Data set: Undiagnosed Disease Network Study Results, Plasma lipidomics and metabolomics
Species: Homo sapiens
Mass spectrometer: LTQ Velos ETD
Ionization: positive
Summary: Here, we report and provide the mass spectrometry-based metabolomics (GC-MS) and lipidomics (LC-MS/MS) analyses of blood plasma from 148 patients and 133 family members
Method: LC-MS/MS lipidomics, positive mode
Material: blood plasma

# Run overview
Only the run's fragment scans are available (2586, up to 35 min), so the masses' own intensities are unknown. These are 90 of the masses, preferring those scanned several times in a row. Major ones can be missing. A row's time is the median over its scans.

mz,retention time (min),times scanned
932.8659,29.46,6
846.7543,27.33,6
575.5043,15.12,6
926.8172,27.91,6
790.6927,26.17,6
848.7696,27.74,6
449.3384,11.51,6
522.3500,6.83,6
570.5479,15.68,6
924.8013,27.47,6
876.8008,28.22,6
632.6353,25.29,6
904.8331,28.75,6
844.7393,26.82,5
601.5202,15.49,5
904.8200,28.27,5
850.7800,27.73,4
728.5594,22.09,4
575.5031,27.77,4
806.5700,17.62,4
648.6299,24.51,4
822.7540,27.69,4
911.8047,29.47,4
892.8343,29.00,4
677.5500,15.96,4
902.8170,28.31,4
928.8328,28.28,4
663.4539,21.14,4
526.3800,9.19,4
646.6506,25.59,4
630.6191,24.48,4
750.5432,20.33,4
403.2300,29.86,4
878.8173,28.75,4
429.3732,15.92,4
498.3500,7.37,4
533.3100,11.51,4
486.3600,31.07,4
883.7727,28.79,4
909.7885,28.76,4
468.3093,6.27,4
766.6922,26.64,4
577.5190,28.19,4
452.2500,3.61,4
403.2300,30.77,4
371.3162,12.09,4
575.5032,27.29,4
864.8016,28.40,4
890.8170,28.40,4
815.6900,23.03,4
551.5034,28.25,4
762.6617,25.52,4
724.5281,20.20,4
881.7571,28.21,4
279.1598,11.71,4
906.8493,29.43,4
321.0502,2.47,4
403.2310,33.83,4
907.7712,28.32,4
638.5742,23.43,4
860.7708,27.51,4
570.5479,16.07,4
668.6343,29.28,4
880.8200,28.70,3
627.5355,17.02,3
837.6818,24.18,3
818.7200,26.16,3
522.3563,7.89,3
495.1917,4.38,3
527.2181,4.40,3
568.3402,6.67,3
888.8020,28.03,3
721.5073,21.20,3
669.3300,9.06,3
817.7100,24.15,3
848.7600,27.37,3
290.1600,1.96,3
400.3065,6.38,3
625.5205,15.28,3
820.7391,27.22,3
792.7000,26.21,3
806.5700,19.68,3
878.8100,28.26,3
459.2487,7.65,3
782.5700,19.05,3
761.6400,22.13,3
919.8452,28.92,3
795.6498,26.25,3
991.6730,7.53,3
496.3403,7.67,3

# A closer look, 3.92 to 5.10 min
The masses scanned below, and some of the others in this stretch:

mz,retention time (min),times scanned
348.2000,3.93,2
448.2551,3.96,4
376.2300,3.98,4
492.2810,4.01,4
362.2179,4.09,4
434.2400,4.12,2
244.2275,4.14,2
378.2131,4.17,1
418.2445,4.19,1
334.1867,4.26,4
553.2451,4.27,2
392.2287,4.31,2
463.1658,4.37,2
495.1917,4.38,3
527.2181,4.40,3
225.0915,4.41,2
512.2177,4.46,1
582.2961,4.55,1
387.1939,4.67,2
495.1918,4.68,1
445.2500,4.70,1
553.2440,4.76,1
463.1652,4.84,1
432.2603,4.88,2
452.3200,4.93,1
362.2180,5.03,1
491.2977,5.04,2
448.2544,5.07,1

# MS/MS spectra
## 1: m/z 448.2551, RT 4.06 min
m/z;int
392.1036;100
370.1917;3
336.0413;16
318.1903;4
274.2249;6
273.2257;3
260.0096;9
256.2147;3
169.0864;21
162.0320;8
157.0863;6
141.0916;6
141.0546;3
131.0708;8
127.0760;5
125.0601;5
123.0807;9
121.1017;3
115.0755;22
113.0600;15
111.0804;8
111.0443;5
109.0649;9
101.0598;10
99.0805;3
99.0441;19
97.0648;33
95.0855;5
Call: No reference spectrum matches. No confident formula. Fragments with one fitting formula: 157.0863 C8H13O3+, 141.0916 C8H13O2+, 131.0708 C6H11O3+, 123.0807 C8H11O+, 113.0600 C6H9O2+, 111.0443 C6H7O2+, 95.0855 C7H11+.

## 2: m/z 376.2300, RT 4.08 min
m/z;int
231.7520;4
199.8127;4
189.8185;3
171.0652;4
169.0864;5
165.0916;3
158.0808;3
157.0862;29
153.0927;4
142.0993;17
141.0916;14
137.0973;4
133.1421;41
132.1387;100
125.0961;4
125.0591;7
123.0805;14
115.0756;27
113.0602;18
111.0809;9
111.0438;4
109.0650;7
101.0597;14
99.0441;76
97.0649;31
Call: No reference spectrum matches. No confident formula. Fragments with one fitting formula: 157.0862 C8H13O3+, 141.0916 C8H13O2+, 132.1387 C7H18NO+, 115.0756 C6H11O2+, 113.0602 C6H9O2+, 111.0809 C7H11O+, 109.0650 C7H9O+.

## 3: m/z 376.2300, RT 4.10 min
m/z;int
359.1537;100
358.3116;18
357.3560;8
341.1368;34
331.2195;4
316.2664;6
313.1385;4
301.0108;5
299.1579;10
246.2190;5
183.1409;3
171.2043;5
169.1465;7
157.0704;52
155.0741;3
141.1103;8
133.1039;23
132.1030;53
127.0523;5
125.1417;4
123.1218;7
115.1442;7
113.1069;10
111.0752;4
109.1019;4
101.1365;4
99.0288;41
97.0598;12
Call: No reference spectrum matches. No confident formula. Fragments with one fitting formula: 132.1030 C6H14NO2+, 113.1069 C6H13N2+.

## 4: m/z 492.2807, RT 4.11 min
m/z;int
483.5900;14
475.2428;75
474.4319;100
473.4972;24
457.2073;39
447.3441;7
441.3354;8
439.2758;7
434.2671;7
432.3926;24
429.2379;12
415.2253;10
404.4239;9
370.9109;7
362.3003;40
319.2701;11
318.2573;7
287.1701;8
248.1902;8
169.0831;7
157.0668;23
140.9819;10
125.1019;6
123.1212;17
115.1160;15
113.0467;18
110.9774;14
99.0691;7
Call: The ion is C23H42NO10+. A better scan would help confirm this.

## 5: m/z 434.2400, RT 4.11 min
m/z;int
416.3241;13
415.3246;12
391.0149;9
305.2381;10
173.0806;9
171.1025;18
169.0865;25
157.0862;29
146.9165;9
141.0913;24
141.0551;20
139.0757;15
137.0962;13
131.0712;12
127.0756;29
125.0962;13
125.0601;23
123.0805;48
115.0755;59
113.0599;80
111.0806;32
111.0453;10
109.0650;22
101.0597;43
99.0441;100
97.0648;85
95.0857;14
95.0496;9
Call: Best ion formula, uncertain: C20H36NO9+.
Fragment ions: 95.0496 = C6H7O+; 95.0857 = C7H11+; 97.0648 = C6H9O+; 99.0441 = C5H7O2+; 101.0597 = C5H9O2+; 109.0650 = C7H9O+; 111.0806 = C7H11O+; 113.0599 = C6H9O2+; 115.0755 = C6H11O2+; 123.0805 = C8H11O+; 125.0601 = C7H9O2+; 125.0962 = C8H13O+; 127.0756 = C7H11O2+; 131.0712 = C6H11O3+; 137.0962 = C9H13O+; 139.0757 = C8H11O2+; 141.0551 = C7H9O3+; 141.0913 = C8H13O2+; 157.0862 = C8H13O3+; 169.0865 = C9H13O3+; 171.1025 = C9H15O3+; 173.0806 = C8H13O4+

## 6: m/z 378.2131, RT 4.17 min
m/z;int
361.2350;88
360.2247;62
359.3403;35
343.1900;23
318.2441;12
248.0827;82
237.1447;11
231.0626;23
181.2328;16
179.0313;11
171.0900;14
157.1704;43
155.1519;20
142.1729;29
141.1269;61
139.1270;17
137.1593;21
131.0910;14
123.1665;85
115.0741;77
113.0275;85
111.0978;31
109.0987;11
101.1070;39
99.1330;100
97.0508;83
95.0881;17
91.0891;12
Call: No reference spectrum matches. No confident formula. Fragments with one fitting formula: 157.1704 C9H21N2+, 101.1070 C5H13N2+, 97.0508 C3H5N4+.

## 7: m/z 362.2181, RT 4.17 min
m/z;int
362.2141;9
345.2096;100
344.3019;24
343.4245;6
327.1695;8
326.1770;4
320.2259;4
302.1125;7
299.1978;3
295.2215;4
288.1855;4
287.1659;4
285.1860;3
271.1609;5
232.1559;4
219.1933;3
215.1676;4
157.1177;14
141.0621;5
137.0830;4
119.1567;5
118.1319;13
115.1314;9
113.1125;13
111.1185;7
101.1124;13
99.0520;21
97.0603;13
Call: The ion is C17H32NO7+. A better scan would help confirm this. Some main peaks are unassigned, so the spectrum may be mixed.

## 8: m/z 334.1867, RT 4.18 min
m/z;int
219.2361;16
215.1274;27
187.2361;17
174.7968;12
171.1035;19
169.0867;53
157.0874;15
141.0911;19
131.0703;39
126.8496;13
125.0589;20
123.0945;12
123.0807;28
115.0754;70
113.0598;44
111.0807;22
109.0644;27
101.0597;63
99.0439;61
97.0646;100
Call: Likely formula C15H24O7 ([M+NH4]+, ion C15H28NO7+). A better scan would help confirm this.
Fragment ions: 97.0646 = C6H9O+; 99.0439 = C5H7O2+; 101.0597 = C5H9O2+; 109.0644 = C7H9O+; 111.0807 = C7H11O+; 113.0598 = C6H9O2+; 115.0754 = C6H11O2+; 123.0807 = C8H11O+; 131.0703 = C6H11O3+; 141.0911 = C8H13O2+; 169.0867 = C9H13O3+; 215.1274 = C11H19O4+

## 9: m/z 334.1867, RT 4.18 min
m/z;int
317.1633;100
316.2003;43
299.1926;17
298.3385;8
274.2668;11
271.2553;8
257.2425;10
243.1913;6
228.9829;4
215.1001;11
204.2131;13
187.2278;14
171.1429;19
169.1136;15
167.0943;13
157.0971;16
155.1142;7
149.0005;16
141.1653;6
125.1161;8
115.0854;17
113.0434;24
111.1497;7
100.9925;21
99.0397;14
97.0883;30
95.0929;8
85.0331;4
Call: The ion is C15H28NO7+. A better scan would help confirm this.

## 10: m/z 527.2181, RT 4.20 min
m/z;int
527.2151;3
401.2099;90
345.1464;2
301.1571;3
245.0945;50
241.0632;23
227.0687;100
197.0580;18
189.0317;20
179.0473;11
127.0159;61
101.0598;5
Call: Likely formula C22H40O10P2 ([M+H]+, ion C22H41O10P2+).
Chance of each structure for C22H40O10P2 [M+H]+: 0.14 COP(=O)(OC)OCC(CO)(CO)COP(=O)(OC)Oc1ccc(C(C)(C)C)cc1C(C)(C)C (in silico); 0.86 something else
Fragment ions: 101.0598 = C5H9O2+; 127.0159 = C2H8O4P+; 179.0473 = C6H12O4P+; 189.0317 = C7H10O4P+; 197.0580 = C6H14O5P+; 227.0687 = C7H16O6P+; 241.0632 = C11H14O4P+; 245.0945 = C11H18O4P+; 401.2099 = C20H34O6P+; 527.2151 = precursor

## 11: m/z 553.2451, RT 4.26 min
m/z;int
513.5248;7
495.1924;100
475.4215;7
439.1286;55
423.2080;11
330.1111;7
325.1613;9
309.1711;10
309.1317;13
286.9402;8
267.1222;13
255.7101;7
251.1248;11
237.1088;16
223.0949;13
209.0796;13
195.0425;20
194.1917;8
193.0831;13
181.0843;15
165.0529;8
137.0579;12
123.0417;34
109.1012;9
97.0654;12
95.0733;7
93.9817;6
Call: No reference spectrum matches. No confident formula. Fragments with one fitting formula: 109.1012 C8H13+, 97.0654 C6H9O+.

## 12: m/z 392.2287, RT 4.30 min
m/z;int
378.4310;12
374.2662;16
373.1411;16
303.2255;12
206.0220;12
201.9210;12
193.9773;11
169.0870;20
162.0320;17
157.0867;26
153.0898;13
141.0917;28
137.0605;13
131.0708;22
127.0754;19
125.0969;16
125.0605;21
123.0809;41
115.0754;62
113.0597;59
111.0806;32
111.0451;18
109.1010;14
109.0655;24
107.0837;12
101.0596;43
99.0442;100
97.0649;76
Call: Best ion formula, uncertain: C18H34NO8+.
Fragment ions: 97.0649 = C6H9O+; 99.0442 = C5H7O2+; 101.0596 = C5H9O2+; 109.0655 = C7H9O+; 109.1010 = C8H13+; 111.0451 = C6H7O2+; 111.0806 = C7H11O+; 113.0597 = C6H9O2+; 115.0754 = C6H11O2+; 123.0809 = C8H11O+; 125.0605 = C7H9O2+; 125.0969 = C8H13O+; 127.0754 = C7H11O2+; 131.0708 = C6H11O3+; 137.0605 = C8H9O2+; 141.0917 = C8H13O2+; 157.0867 = C8H13O3+; 162.0320 = C9H6O3+•; 169.0870 = C9H13O3+

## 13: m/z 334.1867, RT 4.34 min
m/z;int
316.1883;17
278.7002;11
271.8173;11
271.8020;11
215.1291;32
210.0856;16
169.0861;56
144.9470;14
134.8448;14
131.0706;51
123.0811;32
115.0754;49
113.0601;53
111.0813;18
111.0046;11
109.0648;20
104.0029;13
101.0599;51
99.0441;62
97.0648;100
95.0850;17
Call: Likely formula C15H24O7 ([M+NH4]+, ion C15H28NO7+). A better scan would help confirm this.
Fragment ions: 95.0850 = C7H11+; 97.0648 = C6H9O+; 99.0441 = C5H7O2+; 101.0599 = C5H9O2+; 109.0648 = C7H9O+; 111.0813 = C7H11O+; 113.0601 = C6H9O2+; 115.0754 = C6H11O2+; 123.0811 = C8H11O+; 131.0706 = C6H11O3+; 169.0861 = C9H13O3+; 215.1291 = C11H19O4+

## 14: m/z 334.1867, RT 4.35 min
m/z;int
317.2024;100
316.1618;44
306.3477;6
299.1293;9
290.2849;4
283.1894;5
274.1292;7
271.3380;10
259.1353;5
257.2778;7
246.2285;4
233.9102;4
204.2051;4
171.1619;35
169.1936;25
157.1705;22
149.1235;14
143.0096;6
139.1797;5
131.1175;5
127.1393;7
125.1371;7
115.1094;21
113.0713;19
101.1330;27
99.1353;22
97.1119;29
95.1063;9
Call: The ion is C15H28NO7+. A better scan would help confirm this. Some main peaks are unassigned, so the spectrum may be mixed.

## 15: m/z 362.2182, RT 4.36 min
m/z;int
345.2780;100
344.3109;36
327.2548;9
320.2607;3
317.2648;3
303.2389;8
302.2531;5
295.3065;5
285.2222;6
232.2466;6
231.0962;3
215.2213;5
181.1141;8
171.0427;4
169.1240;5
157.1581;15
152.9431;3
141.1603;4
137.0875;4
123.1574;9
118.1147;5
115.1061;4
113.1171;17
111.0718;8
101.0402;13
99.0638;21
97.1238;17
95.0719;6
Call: The ion is C17H32NO7+. A better scan would help confirm this. Some main peaks are unassigned, so the spectrum may be mixed.

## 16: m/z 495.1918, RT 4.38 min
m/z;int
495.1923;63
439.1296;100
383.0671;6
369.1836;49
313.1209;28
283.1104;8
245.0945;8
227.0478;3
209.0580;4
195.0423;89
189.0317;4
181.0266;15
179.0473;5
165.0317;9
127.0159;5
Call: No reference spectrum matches. Tentative formulas, best first: C21H37O9P2+, score 0.52. Top candidate: [M+H]+ of C21H36O9P2. Assuming C21H37O9P2+: fragments: 439.1296 C17H29O9P2+, 383.0671 C13H21O9P2+, 369.1836 C19H30O5P+, 313.1209 C15H22O5P+, 283.1104 C14H20O4P+, 245.0945 C11H18O4P+, 195.0423 C6H12O5P+, 181.0266 C5H10O5P+, 179.0473 C6H12O4P+, 165.0317 C5H10O4P+, 127.0159 C2H8O4P+. Precursor loses C4H8 to 439.1296.

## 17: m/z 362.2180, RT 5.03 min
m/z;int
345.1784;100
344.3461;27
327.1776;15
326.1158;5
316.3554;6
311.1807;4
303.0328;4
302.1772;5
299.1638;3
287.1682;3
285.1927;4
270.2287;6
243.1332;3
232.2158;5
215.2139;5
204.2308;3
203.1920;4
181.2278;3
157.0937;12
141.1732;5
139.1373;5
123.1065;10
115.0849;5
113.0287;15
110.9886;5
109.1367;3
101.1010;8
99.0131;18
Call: The ion is C17H32NO7+. A better scan would help confirm this.

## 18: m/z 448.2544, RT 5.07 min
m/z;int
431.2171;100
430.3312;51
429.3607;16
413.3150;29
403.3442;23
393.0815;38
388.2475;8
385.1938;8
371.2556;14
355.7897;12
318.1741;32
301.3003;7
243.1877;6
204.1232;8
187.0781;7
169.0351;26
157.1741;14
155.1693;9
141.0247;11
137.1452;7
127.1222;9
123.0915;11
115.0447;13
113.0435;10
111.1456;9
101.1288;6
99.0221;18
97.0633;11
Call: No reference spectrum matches. No confident formula. Fragments with one fitting formula: 123.0915 C7H11N2+.

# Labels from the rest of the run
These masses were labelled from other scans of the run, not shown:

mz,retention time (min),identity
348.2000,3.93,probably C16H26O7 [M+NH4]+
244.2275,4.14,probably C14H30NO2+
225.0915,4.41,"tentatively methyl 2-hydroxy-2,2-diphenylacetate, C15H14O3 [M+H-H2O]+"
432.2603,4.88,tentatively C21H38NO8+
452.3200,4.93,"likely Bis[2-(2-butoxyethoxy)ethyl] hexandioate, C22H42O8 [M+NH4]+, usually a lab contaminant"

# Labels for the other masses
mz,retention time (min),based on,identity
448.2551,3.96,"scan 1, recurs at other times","no label (perhaps background, or a peak's tail)"
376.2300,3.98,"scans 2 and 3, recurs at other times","no label (perhaps background, or a peak's tail)"
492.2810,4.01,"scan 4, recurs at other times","probably C23H42NO10+ (perhaps background, or a peak's tail)"
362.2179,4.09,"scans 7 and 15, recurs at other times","probably C17H32NO7+ (the spectrum may be mixed) (perhaps background, or a peak's tail)"
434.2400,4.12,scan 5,tentatively C20H36NO9+
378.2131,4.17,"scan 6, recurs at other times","no label (perhaps background, or a peak's tail)"
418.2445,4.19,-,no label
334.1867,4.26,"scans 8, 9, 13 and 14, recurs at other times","probably C15H24O7 [M+NH4]+ (perhaps background, or a peak's tail)"
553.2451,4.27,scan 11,no label
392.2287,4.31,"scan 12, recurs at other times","tentatively C18H34NO8+ (perhaps background, or a peak's tail)"
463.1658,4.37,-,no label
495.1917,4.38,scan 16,no label
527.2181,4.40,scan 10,probably C22H40O10P2 [M+H]+
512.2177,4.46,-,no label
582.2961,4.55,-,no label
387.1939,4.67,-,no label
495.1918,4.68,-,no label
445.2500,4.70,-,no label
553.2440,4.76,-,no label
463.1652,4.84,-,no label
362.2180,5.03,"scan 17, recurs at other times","probably C17H32NO7+ (perhaps background, or a peak's tail)"
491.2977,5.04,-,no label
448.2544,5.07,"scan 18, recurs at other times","no label (perhaps background, or a peak's tail)"